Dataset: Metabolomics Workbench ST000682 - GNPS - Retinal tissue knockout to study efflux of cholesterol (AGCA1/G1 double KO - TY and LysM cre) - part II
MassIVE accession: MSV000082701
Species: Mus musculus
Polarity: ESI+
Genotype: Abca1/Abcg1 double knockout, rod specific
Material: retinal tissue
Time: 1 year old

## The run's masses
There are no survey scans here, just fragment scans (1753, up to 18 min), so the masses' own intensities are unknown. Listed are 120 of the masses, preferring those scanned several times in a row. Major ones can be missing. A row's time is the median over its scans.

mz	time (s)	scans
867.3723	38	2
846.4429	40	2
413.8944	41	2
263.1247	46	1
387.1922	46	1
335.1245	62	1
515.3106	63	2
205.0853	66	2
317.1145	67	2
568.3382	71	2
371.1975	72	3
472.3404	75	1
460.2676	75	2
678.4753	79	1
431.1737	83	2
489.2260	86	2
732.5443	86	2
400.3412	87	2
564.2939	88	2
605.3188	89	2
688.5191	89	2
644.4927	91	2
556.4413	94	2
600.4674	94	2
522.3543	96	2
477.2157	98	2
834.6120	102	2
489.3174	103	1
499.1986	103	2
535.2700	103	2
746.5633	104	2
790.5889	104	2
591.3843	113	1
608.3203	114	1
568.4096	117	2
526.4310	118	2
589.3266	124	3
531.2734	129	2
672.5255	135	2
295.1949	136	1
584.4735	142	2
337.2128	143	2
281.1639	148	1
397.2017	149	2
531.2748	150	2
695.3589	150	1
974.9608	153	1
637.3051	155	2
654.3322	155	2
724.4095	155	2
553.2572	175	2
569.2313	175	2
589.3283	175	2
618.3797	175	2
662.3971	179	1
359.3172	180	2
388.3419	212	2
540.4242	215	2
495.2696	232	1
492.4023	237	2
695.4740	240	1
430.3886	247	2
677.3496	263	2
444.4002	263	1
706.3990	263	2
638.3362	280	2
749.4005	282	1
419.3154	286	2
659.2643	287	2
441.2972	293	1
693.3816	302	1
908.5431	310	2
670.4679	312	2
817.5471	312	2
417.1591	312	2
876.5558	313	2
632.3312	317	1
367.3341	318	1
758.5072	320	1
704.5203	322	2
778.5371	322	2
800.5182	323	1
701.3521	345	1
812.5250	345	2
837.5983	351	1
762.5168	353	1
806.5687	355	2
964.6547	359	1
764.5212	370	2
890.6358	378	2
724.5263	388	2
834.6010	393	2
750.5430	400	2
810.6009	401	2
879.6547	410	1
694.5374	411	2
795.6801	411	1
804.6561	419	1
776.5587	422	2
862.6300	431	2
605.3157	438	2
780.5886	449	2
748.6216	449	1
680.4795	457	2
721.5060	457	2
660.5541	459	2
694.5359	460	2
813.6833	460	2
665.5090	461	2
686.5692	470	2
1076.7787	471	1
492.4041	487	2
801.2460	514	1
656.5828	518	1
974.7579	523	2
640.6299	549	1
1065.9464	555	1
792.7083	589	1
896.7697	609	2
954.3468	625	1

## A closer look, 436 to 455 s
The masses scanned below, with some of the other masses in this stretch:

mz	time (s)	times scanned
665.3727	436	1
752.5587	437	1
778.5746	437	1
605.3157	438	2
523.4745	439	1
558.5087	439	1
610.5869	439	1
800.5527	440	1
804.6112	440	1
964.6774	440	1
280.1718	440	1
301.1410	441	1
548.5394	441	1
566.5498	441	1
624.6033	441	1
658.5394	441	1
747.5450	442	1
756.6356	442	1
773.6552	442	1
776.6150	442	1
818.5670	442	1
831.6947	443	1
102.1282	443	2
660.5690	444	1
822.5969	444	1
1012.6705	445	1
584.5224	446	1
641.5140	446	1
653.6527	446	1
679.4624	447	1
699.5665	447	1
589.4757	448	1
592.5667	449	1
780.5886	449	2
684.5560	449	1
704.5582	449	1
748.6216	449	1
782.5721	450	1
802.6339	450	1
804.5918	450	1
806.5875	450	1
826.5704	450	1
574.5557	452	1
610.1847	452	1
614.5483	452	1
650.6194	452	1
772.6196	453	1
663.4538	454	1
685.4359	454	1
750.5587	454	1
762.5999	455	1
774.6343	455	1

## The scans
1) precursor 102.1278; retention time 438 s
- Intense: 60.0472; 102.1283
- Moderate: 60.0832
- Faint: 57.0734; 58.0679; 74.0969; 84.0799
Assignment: Ion formula probably C6H16N+.

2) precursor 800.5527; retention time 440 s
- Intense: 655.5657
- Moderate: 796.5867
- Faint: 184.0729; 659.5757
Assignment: Probably PE O-40:6, C45H80NO7P, as [M+Na]+. This ion alone may not settle the call.

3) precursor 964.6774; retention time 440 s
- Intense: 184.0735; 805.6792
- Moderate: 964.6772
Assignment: Ion C58H95NO8P+, likely [M+H]+ of C58H94NO8P; structure open.
Peak formulas, by exact mass:
  184.0735 C5H15NO4P+
  964.6772 C58H95NO8P+ (precursor)

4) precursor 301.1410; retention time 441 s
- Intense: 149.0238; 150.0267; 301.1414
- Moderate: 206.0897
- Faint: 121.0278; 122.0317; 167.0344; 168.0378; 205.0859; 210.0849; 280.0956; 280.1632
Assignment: Composition C16H22NaO4+; not identified further.

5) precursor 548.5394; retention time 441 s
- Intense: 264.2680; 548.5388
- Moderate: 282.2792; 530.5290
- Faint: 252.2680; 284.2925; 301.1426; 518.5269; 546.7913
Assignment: Composition C36H70NO2+; not identified further.
Peak formulas, by exact mass:
  252.2680 C17H34N+
  264.2680 C18H34N+
  282.2792 C18H36NO+
  518.5269 C35H68NO+ (CH2O lost)
  530.5290 C36H68NO+ (H2O lost)
  548.5388 C36H70NO2+ (precursor)

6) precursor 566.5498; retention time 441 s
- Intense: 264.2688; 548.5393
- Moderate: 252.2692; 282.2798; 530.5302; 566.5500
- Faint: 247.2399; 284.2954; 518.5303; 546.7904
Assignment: Cer 18:1;O2/18:0, C36H71NO3, [M+H]+; ceramide by its class-specific fragments. Double-bond positions are not determined.
Peak formulas, by exact mass:
  252.2692 C17H34N+
  264.2688 C18H34N+
  282.2798 C18H36NO+
  518.5303 C35H68NO+ (CH4O2 lost)
  530.5302 C36H68NO+ (2 H2O lost)
  548.5393 C36H70NO2+ (H2O lost)
  566.5500 C36H72NO3+ (precursor)

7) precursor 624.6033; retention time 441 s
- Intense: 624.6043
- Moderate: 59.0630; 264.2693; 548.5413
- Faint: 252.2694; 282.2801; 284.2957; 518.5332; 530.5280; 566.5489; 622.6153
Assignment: Reads as inorganic or metal-containing ion. A better scan would help confirm this.

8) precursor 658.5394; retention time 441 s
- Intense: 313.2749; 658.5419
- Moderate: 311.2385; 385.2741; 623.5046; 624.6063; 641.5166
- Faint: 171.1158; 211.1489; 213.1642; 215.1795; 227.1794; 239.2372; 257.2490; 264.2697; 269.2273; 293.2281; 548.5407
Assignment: Fragments are those of a diacylglycerol. Mass fits DG 16:0_22:6, C41H68O5, as [M+NH4]+.
Peak formulas, by exact mass:
  311.2385 C22H31O+
  313.2749 C19H37O3+
  385.2741 C25H37O3+
  623.5046 C41H67O4+ (H2O + NH3 lost)
  641.5166 C41H69O5+ (NH3 lost)
  658.5419 C41H72NO5+ (precursor)

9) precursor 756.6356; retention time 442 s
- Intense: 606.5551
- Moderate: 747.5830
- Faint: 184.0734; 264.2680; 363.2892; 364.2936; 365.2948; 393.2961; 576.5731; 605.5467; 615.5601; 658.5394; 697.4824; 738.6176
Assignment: Ion formula probably C44H86NO8+. A better scan would help confirm this.
Peak formulas, by exact mass:
  605.5467 C39H73O4+ (C5H13NO4 lost)

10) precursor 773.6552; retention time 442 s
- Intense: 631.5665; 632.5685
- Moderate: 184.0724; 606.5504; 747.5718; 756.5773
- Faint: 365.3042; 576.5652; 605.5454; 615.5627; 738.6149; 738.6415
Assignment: Ion formula probably C44H90N2O6P+. A better scan would help confirm this.

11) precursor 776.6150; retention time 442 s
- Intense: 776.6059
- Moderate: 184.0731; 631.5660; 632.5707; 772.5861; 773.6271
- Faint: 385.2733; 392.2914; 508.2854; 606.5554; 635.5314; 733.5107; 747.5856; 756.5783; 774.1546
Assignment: PC 35:0, C43H86NO8P, [M+H]+; phosphatidylcholine by its class-specific fragments. Only the total of carbons and double bonds is known.
Peak formulas, by exact mass:
  184.0731 C5H15NO4P+
  392.2914 C20H43NO4P+
  606.5554 C35H77NO4P+ (C8H10O4 lost)
  631.5660 C41H75O4+
  632.5707 C37H79NO4P+ (C6H8O4 lost)
  747.5856 C42H84O8P+ (CH3N lost)

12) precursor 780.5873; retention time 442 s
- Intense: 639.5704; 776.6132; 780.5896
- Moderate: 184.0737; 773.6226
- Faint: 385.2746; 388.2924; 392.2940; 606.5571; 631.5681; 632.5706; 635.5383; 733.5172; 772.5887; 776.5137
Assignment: Composition C45H83NO7P+; not identified further.

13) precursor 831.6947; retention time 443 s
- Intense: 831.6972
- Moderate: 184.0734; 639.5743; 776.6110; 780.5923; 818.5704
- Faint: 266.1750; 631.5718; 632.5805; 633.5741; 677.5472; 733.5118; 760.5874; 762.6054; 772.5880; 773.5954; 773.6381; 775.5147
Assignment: Ion formula probably C47H96N2O7P+. A better scan would help confirm this.

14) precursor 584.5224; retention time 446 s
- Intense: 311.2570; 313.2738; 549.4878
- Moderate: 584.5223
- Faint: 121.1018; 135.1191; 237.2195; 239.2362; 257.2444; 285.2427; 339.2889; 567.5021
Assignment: The fragments point to diacylglycerol: DG 16:0_16:1, C35H66O5, [M+NH4]+. Chain lengths come from the fragments; sn-positions and double-bond positions are open.
Peak formulas, by exact mass:
  311.2570 C19H35O3+
  313.2738 C19H37O3+
  339.2889 C21H39O3+
  549.4878 C35H65O4+ (H2O + NH3 lost)
  584.5223 C35H70NO5+ (precursor)

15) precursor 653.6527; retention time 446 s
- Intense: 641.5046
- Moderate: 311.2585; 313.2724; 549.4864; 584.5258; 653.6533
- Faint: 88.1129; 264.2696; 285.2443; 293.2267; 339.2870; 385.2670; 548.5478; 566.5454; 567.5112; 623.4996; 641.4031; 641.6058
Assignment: Reads as inorganic or metal-containing ion. A better scan would help confirm this.

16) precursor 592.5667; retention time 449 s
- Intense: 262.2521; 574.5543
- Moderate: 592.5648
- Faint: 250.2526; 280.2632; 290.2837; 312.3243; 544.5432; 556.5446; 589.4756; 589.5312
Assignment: A weak lead: Cer 38:2;O2, C38H73NO3, [M+H]+.
Peak formulas, by exact mass:
  250.2526 C17H32N+
  262.2521 C18H32N+
  280.2632 C18H34NO+
  556.5446 C38H70NO+ (2 H2O lost)
  574.5543 C38H72NO2+ (H2O lost)
  592.5648 C38H74NO3+ (precursor)

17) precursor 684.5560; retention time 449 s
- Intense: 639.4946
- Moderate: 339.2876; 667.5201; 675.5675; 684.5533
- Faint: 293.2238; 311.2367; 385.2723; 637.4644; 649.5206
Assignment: [M+NH4]+ of DG 18:1_22:6, C43H70O5 (rule-based lipid annotation). Double-bond positions are not determined.
Peak formulas, by exact mass:
  311.2367 C22H31O+
  339.2876 C21H39O3+
  385.2723 C25H37O3+
  639.4946 C41H67O5+ (C2H7N lost)
  649.5206 C43H69O4+ (H2O + NH3 lost)
  684.5533 C43H74NO5+ (precursor)

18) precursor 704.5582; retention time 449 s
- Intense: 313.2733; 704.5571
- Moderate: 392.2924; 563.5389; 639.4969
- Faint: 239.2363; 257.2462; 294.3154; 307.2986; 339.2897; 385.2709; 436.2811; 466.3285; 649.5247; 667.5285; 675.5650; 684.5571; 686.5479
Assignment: Composition C39H79NO7P+; not identified further. Class: Glycerophospholipids.
Peak formulas, by exact mass:
  307.2986 C21H39O+
  313.2733 C19H37O3+
  339.2897 C21H39O3+
  392.2924 C20H43NO4P+
  436.2811 C21H43NO6P+
  563.5389 C37H71O3+ (C2H8NO4P lost)
  639.4969 C37H70NO5P+•
  686.5479 C39H77NO6P+ (H2O lost)
  704.5571 C39H79NO7P+ (precursor)

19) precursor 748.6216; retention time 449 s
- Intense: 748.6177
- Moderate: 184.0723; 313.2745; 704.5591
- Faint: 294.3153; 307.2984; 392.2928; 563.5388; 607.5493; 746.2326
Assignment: Lipid: PC O-34:0 (C42H86NO7P, [M+H]+).
Peak formulas, by exact mass:
  184.0723 C5H15NO4P+
  294.3153 C20H40N+
  307.2984 C21H39O+
  313.2745 C19H37O3+
  563.5388 C37H71O3+
  704.5591 C39H79NO7P+ (C3H8 lost)
  748.6177 C42H87NO7P+ (precursor)

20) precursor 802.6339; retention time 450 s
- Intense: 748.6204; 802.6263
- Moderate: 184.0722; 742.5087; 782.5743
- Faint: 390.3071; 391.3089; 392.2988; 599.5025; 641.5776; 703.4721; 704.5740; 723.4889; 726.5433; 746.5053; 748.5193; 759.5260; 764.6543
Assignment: A weak lead: PC 37:1, C45H88NO8P, [M+H]+.
Peak formulas, by exact mass:
  184.0722 C5H15NO4P+
  748.6204 C42H87NO7P+ (C3H2O lost)
  802.6263 C45H89NO8P+ (precursor)

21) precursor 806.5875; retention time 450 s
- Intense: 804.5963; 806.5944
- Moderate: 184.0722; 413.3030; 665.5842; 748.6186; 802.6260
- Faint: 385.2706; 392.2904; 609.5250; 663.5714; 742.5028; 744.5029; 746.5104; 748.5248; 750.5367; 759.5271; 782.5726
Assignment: Ion formula probably C47H83NO7P+. What was isolated is the M+2 isotope of that ion.

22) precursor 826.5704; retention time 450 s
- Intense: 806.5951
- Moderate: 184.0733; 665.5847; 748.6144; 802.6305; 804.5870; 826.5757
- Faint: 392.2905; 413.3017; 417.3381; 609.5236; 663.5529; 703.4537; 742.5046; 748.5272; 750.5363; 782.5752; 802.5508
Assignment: Ion formula probably C47H82NNaO7P+. This ion alone may not settle the call. Much of the strong signal is not assigned to this ion.

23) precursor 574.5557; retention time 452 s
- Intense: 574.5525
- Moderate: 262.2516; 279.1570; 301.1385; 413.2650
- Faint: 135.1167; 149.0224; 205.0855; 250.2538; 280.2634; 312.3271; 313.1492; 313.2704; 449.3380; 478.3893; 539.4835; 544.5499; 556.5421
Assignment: A weak lead: Cer 38:2;O2, C38H73NO3, [M+H-H2O]+.
Peak formulas, by exact mass:
  250.2538 C17H32N+
  262.2516 C18H32N+
  280.2634 C18H34NO+
  556.5421 C38H70NO+ (H2O lost)
  574.5525 C38H72NO2+ (precursor)

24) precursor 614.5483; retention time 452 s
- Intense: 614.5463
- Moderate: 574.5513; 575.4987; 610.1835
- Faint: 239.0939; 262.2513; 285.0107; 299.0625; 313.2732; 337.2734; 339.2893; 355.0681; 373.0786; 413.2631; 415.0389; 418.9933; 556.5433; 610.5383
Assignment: Comes out with scan 16, and the two masses fit one molecule, C38H73NO3, as [M+H]+ there and [M+Na]+ here. The ion is then C38H73NNaO3+.

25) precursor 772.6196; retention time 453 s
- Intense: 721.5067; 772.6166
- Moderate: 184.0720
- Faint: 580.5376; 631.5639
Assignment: Ion formula probably C44H87NO7P+. Much of the strong signal is not assigned to this ion.

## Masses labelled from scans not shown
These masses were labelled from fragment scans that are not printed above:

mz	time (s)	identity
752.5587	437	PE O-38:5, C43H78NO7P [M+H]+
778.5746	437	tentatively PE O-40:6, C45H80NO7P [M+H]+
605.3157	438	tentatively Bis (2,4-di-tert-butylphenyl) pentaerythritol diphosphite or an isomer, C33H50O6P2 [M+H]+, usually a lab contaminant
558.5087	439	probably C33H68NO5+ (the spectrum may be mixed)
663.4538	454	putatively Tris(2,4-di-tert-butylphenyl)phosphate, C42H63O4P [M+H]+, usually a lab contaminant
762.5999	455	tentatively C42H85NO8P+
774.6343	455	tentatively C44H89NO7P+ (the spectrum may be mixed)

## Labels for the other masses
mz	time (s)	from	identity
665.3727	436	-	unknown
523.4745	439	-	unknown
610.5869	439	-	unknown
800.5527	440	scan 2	likely PE O-40:6, C45H80NO7P [M+Na]+
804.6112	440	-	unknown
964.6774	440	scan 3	probably C58H94NO8P [M+H]+
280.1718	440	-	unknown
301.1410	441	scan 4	probably C16H22NaO4+
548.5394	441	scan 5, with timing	probably [M+H-H2O]+ of the molecule that gives 566.5498 (Cer 18:1;O2/18:0)
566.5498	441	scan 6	Cer 18:1;O2/18:0, C36H71NO3 [M+H]+
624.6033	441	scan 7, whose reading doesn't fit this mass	unknown
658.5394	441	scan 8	DG 16:0_22:6, C41H68O5 [M+NH4]+
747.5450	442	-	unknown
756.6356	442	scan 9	tentatively C44H86NO8+
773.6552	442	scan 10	tentatively C44H90N2O6P+
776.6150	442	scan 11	PC 35:0, C43H86NO8P [M+H]+
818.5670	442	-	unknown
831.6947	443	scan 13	tentatively C47H96N2O7P+
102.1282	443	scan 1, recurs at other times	tentatively C6H16N+ (perhaps background, or a peak's tail)
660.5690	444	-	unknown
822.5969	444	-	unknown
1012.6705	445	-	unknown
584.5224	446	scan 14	DG 16:0_16:1, C35H66O5 [M+NH4]+
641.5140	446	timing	probably [M+H]+ of the molecule that gives 658.5394 (DG 16:0_22:6)
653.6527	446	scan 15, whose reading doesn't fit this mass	unknown
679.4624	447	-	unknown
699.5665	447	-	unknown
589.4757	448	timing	probably [M+Na]+ of the molecule that gives 584.5224 (DG 16:0_16:1)
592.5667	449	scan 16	tentatively Cer 38:2;O2, C38H73NO3 [M+H]+
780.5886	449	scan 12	probably C45H83NO7P+
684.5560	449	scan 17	DG 18:1_22:6, C43H70O5 [M+NH4]+
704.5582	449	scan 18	C39H79NO7P+
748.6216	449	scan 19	PC O-34:0, C42H86NO7P [M+H]+
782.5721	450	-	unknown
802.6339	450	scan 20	tentatively PC 37:1, C45H88NO8P [M+H]+
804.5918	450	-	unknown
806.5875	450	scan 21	perhaps an isotope peak of C47H83NO7P+
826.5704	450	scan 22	tentatively C47H82NNaO7P+ (the spectrum may be mixed)
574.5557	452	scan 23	tentatively Cer 38:2;O2, C38H73NO3 [M+H-H2O]+
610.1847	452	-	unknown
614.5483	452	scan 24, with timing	probably [M+Na]+ of the molecule that gives 592.5667 (tentatively Cer 38:2;O2)
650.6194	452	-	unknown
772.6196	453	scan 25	tentatively C44H87NO7P+ (the spectrum may be mixed)
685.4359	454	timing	probably [M+Na]+ of the molecule that gives 663.4538 (putatively Tris(2,4-di-tert-butylphenyl)phosphate), usually a lab contaminant
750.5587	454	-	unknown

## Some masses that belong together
- At 441 s, 2 masses probably come from one molecule, Cer 18:1;O2/18:0 (C36H71NO3): 566.5498 [M+H]+ and 548.5394 [M+H-H2O]+.
- At 441 s, 2 masses probably come from one molecule, DG 16:0_22:6 (C41H68O5): 658.5394 [M+NH4]+ and 641.5140 [M+H]+.
- At 446 s, 2 masses probably come from one molecule, DG 16:0_16:1 (C35H66O5): 584.5224 [M+NH4]+ and 589.4757 [M+Na]+.
- At 449 s, 2 masses probably come from one molecule, tentatively Cer 38:2;O2 (C38H73NO3): 592.5667 [M+H]+ and 614.5483 [M+Na]+.
- At 454 s, 2 masses probably come from one molecule, putatively Tris(2,4-di-tert-butylphenyl)phosphate (C42H63O4P), usually a lab contaminant: 663.4538 [M+H]+ and 685.4359 [M+Na]+.